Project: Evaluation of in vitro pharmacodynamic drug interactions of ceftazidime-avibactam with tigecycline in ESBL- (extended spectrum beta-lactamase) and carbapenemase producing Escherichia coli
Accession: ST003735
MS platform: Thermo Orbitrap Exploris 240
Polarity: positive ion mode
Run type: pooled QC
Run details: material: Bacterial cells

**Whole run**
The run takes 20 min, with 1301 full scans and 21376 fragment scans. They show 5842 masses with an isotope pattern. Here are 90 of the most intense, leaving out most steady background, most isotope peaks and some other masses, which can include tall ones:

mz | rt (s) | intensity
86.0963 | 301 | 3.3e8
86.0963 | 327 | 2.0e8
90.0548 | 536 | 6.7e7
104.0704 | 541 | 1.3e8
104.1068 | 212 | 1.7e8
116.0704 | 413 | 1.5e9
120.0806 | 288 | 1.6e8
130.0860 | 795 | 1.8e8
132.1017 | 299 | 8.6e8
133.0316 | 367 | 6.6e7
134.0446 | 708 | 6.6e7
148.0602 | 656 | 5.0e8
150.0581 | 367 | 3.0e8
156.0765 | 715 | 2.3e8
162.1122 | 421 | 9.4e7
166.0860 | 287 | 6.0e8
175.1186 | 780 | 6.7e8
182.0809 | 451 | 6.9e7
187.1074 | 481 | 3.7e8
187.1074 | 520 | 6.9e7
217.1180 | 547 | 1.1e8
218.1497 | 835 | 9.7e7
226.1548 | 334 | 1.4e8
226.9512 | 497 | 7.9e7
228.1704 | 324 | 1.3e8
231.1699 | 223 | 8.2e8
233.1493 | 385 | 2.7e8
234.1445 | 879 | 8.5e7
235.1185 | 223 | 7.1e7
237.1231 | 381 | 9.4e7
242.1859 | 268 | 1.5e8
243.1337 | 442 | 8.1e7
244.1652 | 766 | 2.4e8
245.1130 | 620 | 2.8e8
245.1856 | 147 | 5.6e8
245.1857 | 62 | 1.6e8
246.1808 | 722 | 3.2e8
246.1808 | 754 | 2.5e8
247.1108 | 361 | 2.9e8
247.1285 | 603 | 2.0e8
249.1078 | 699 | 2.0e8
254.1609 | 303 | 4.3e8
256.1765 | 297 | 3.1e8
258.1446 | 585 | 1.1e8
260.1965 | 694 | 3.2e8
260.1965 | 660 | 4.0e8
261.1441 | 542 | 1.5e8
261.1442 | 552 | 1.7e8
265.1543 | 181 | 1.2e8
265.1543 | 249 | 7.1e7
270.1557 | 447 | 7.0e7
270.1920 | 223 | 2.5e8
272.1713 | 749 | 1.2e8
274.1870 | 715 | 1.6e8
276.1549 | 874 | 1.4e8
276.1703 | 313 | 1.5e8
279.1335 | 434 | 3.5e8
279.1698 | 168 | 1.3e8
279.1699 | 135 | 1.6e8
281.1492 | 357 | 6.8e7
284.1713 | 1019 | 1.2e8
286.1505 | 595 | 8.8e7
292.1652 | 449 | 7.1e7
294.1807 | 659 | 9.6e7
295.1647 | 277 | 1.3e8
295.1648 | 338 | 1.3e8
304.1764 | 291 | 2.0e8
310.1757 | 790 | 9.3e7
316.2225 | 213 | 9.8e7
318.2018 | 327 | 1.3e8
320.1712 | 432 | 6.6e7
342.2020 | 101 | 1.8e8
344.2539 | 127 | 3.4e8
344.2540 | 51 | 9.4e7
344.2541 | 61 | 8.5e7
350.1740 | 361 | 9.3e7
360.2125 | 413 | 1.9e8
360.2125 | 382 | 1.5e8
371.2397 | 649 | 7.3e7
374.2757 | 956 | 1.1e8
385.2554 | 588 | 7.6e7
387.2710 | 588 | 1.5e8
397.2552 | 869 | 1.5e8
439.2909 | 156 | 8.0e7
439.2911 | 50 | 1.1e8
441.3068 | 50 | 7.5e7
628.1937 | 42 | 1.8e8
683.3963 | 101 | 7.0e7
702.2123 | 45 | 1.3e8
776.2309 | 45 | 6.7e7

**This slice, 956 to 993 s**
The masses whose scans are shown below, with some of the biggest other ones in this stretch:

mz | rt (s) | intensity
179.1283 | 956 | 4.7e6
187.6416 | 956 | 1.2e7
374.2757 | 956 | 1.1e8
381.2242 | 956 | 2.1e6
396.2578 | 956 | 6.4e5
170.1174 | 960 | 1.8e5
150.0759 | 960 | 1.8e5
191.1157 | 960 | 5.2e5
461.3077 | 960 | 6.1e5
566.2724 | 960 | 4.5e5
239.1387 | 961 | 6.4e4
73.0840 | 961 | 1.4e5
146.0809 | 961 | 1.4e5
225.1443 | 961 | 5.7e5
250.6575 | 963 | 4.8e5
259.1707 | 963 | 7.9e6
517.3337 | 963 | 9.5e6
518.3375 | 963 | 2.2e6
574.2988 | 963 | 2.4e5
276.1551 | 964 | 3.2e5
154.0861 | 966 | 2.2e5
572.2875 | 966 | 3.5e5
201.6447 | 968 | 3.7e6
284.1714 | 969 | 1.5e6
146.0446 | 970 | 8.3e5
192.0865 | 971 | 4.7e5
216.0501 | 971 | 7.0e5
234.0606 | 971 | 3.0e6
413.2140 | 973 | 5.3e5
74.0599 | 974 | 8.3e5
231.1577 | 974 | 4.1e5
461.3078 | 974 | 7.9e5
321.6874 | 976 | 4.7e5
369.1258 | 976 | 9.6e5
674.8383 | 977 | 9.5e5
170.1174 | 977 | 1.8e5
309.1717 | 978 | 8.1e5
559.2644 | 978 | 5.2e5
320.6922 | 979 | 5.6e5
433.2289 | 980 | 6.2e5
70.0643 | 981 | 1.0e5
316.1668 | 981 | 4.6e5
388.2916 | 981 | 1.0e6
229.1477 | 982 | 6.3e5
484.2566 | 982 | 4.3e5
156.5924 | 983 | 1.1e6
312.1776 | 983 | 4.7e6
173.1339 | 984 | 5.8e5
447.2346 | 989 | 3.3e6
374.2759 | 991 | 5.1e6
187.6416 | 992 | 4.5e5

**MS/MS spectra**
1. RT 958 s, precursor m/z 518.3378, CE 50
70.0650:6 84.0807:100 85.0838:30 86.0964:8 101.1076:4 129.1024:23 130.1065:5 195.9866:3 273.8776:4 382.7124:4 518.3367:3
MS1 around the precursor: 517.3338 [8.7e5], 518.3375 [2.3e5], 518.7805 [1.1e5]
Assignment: Likely formula C23H44N6O7 ([M+H]+, ion C23H45N6O7+). Class: Polypeptides. The selected precursor is its M+1 isotope peak.

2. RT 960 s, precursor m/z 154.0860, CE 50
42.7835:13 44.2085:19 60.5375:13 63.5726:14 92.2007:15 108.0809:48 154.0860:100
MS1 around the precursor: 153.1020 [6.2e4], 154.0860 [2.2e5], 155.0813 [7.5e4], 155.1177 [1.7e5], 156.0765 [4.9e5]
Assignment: Ion formula C8H12NO2+; adduct and structure open. A better scan would help confirm this.

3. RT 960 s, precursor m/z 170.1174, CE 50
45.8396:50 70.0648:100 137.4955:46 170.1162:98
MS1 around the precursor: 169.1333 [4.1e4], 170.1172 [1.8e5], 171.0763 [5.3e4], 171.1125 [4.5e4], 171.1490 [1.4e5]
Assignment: Likely formula C9H15NO2 ([M+H]+, ion C9H16NO2+). A better scan would help confirm this.
Fragment ions:
70.0648 = C4H8N+
170.1162 = C9H16NO2+ (precursor)

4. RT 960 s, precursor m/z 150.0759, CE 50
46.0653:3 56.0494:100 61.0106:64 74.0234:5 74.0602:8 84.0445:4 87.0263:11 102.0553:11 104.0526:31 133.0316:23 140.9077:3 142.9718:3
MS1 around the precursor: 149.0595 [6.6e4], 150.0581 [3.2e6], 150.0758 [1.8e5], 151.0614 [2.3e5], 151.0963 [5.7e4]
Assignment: Likely formula C5H11NO4 ([M+H]+, ion C5H12NO4+). Some main peaks are unassigned, so the spectrum may be mixed. The spectrum may be mixed.

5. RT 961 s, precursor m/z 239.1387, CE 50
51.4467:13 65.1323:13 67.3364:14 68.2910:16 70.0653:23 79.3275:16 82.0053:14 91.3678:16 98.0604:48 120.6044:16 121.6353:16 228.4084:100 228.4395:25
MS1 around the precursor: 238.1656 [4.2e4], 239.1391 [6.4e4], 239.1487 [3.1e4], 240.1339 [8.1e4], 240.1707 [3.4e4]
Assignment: Likely formula C12H18N2O3 ([M+H]+, ion C12H19N2O3+). Some main peaks are unassigned, so the spectrum may be mixed.

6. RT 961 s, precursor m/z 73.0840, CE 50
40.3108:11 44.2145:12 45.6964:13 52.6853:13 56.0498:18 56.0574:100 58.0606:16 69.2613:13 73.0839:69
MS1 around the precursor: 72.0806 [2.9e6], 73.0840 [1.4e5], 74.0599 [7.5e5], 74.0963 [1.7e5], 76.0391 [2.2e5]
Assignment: Ion formula C4H10N+; adduct and structure open. The selected precursor is its M+1 isotope peak.

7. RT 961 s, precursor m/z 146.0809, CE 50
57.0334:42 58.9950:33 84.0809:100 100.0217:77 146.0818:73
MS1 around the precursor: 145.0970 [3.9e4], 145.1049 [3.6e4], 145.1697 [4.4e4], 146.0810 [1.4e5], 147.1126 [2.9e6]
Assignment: Ion formula C6H12NO3+; adduct and structure open. A better scan would help confirm this.
Fragment ions:
57.0334 = C3H5O+
84.0809 = C5H10N+
146.0818 = C6H12NO3+ (precursor)

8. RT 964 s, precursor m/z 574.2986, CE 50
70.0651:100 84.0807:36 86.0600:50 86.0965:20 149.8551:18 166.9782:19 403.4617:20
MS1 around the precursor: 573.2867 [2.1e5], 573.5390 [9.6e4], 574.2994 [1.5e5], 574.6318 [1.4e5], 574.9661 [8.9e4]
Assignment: Low-mass fragments fit 86.0965 C5H12N+, 86.0600 C4H8NO+, 84.0807 C5H10N+, 70.0651 C4H8N+. Commonly read as 86.0965 (leucine or isoleucine immonium), 84.0807 (lysine or pipecolate immonium), 70.0651 (proline immonium), though other structures fit. No formula scored well. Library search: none. The spectrum may be mixed.

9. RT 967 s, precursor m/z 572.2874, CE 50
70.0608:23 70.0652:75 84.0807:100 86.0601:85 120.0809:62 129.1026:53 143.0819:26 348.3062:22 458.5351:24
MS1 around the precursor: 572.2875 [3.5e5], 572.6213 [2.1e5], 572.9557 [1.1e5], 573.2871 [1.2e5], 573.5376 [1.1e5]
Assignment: Low-mass fragments fit 120.0809 C8H10N+, 86.0601 C4H8NO+, 84.0807 C5H10N+, 70.0652 C4H8N+. Commonly read as 120.0809 (phenylalanine immonium), 84.0807 (lysine or pipecolate immonium), 70.0652 (proline immonium), though other structures fit. No formula scored well. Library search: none.

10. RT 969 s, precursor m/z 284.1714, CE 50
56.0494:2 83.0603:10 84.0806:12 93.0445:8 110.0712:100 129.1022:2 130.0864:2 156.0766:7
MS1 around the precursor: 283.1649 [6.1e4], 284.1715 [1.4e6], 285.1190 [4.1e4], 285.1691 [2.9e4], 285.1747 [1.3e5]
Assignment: [M+H]+ of C12H21N5O3; a weak lead is Histidinyl-Lysine, NCCCCC(NC(=O)C(N)Cc1c[nH]cn1)C(=O)O or something close to it. Class: Carboxylic acids and derivatives.
Fragment ions:
83.0603 = C4H7N2+
84.0806 = C5H10N+
93.0445 = C5H5N2+
110.0712 = C5H8N3+
156.0766 = C6H10N3O2+
Chance of each structure for C12H21N5O3 [M+H]+:
Histidinyl-Lysine, NCCCCC(NC(=O)C(N)Cc1c[nH]cn1)C(=O)O: 0.33
lysylhistidine, NCCCCC(N)C(=O)NC(Cc1cnc[nH]1)C(=O)O: 0.14
none of these: 0.53

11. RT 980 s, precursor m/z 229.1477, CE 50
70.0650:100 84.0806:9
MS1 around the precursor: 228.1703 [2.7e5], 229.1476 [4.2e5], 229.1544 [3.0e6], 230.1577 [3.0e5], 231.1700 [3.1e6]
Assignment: Low-mass fragments fit 84.0806 C5H10N+, 70.0650 C4H8N+. Commonly read as 70.0650 (proline immonium), though other structures fit. Ranked ion formulas (unconfirmed): C10H21N4S+, score 0.08. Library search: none. The spectrum may be mixed.

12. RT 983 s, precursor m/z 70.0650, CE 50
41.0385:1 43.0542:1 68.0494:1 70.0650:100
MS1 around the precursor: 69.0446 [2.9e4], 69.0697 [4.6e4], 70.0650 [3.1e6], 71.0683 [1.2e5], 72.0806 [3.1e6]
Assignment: Ion formula C4H8N+; adduct and structure open.
Fragment ions:
41.0385 = C3H5+
43.0542 = C3H7+
70.0650 = C4H8N+ (precursor)

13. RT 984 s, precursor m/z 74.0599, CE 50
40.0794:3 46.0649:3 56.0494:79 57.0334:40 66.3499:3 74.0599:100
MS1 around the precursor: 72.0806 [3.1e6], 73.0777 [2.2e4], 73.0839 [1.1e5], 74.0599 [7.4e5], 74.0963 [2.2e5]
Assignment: Likely formula C3H7NO ([M+H]+, ion C3H8NO+).
Fragment ions:
46.0649 = C2H8N+
56.0494 = C3H6N+
57.0334 = C3H5O+
74.0599 = C3H8NO+ (precursor)
Chance of each structure for C3H7NO [M+H]+:
Aminoacetone, CC(=O)CN: 0.39
Propanamide, CCC(N)=O: 0.09
2-aminoprop-2-en-1-ol, C=C(N)CO: 0.03
none of these: 0.49

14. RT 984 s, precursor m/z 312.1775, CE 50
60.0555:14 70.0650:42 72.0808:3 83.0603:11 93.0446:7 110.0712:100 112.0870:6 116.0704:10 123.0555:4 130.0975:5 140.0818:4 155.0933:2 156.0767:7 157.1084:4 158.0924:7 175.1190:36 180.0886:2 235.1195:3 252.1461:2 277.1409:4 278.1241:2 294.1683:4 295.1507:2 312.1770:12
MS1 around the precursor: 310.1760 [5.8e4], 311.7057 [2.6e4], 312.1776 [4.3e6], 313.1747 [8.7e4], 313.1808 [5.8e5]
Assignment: [M+H]+ of C12H21N7O3; a weak lead is arginylhistidine, N=C(N)NCCCC(N)C(=O)NC(Cc1cnc[nH]1)C(=O)O or something close to it. Class: Carboxylic acids and derivatives.
Fragment ions:
70.0650 = C4H8N+
83.0603 = C4H7N2+
93.0446 = C5H5N2+
110.0712 = C5H8N3+
112.0870 = C5H10N3+
116.0704 = C5H10NO2+
123.0555 = C6H7N2O+
130.0975 = C5H12N3O+
156.0767 = C6H10N3O2+
158.0924 = C6H12N3O2+
175.1190 = C6H15N4O2+
277.1409 = C12H17N6O2+
312.1770 = C12H22N7O3+ (precursor)
Chance of each structure for C12H21N7O3 [M+H]+:
arginylhistidine, N=C(N)NCCCC(N)C(=O)NC(Cc1cnc[nH]1)C(=O)O: 0.32
histidylarginine, NC(N)=NCCCC(NC(=O)C(N)Cc1cnc[nH]1)C(=O)O: 0.05
none of these: 0.63

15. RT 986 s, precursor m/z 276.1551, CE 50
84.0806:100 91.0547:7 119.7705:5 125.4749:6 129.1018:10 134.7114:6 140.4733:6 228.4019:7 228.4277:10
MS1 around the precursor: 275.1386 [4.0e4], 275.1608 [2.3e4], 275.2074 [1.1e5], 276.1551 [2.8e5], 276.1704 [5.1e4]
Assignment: Likely formula C11H21N3O5 ([M+H]+, ion C11H22N3O5+). Class: Carboxylic acids and derivatives.
Fragment ions:
84.0806 = C5H10N+
91.0547 = C7H7+
129.1018 = C6H13N2O+
Chance of each structure for C11H21N3O5 [M+H]+:
lysylglutamic acid, NCCCCC(N)C(=O)NC(CCC(=O)O)C(=O)O: 0.15
gamma-Glutamyllysine, NCCCCC(NC(=O)CCC(N)C(=O)O)C(=O)O: 0.05
none of these: 0.80

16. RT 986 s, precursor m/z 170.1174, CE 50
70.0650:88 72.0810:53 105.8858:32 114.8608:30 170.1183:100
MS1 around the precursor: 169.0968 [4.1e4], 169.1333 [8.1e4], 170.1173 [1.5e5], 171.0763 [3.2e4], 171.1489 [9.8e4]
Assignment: Likely formula C9H15NO2 ([M+H]+, ion C9H16NO2+).
Fragment ions:
70.0650 = C4H8N+
72.0810 = C4H10N+
170.1183 = C9H16NO2+ (precursor)

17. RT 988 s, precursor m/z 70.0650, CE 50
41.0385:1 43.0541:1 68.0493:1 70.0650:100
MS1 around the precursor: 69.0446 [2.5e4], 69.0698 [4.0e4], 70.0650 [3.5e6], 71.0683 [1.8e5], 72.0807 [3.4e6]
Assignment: Comes out with scan 14, which has this ion among its fragments, so it may be a piece formed before the scan. From this scan alone: Ion formula C4H8N+; adduct and structure open.
Fragment ions:
41.0385 = C3H5+
43.0541 = C3H7+
70.0650 = C4H8N+ (precursor)

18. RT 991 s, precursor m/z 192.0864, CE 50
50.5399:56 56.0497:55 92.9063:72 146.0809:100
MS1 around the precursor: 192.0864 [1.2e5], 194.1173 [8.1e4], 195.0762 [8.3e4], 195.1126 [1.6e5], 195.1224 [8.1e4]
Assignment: Likely formula C7H13NO5 ([M+H]+, ion C7H14NO5+). Class: Carboxylic acids and derivatives.
Fragment ions:
56.0497 = C3H6N+
146.0809 = C6H12NO3+

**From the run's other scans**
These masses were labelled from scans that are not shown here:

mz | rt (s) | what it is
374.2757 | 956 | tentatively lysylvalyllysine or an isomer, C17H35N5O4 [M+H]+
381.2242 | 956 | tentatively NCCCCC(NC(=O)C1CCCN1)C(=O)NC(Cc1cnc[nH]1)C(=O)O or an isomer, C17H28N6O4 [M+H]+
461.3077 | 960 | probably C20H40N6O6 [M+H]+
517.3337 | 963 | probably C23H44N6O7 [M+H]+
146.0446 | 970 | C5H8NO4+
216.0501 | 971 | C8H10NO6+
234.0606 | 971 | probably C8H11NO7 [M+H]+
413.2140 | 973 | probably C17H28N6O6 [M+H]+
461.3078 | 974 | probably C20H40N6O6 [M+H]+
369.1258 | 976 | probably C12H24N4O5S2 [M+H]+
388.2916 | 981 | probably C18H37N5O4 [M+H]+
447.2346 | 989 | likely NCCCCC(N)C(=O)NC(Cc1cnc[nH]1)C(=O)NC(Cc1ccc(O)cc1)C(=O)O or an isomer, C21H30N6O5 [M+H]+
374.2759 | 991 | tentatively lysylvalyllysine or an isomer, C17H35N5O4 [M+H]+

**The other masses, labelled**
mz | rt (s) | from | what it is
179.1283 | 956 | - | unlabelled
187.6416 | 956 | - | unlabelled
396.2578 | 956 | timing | probably [M+Na]+ of the molecule that gives 374.2757 (tentatively lysylvalyllysine or an isomer)
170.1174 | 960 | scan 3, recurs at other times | probably C9H15NO2 [M+H]+ (perhaps background, or a peak's tail)
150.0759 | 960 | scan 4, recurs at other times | probably C5H11NO4 [M+H]+ (the spectrum may be mixed) (perhaps background, or a peak's tail)
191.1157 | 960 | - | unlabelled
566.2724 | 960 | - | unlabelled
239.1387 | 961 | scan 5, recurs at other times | probably C12H18N2O3 [M+H]+ (the spectrum may be mixed) (perhaps background, or a peak's tail)
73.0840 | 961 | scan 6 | perhaps an isotope peak of C4H10N+
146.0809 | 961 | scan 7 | probably C6H12NO3+
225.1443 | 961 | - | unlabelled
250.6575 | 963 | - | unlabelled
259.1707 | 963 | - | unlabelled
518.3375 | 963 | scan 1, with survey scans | probably an isotope peak of 517.3337
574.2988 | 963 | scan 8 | unlabelled
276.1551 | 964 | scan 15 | probably C11H21N3O5 [M+H]+
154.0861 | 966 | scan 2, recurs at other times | probably C8H12NO2+ (perhaps background, or a peak's tail)
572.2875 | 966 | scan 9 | unlabelled
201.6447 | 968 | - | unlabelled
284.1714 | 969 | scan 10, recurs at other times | tentatively Histidinyl-Lysine or an isomer, C12H21N5O3 [M+H]+ (perhaps background, or a peak's tail)
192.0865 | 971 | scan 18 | probably C7H13NO5 [M+H]+
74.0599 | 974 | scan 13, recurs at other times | probably C3H7NO [M+H]+ (perhaps background, or a peak's tail)
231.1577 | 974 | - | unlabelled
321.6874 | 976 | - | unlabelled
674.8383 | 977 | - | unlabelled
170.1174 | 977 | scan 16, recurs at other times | probably C9H15NO2 [M+H]+ (perhaps background, or a peak's tail)
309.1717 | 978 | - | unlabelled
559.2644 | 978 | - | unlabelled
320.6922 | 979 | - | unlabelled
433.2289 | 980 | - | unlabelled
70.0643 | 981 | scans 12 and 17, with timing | C4H8N+, probably an in-source fragment of the molecule that gives 312.1776 (tentatively arginylhistidine or an isomer)
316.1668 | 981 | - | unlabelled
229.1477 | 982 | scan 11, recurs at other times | unlabelled (perhaps background, or a peak's tail)
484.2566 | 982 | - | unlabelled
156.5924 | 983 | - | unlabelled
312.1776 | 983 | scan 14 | tentatively arginylhistidine or an isomer, C12H21N7O3 [M+H]+
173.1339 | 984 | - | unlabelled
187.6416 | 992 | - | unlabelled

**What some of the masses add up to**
- At 956 s, 2 masses probably come from one molecule, tentatively lysylvalyllysine or an isomer (C17H35N5O4): 374.2757 [M+H]+ and 396.2578 [M+Na]+.
- At 983 s, 2 masses probably come from one molecule, tentatively arginylhistidine or an isomer (C12H21N7O3): 312.1776 [M+H]+ and 70.0643 fragment.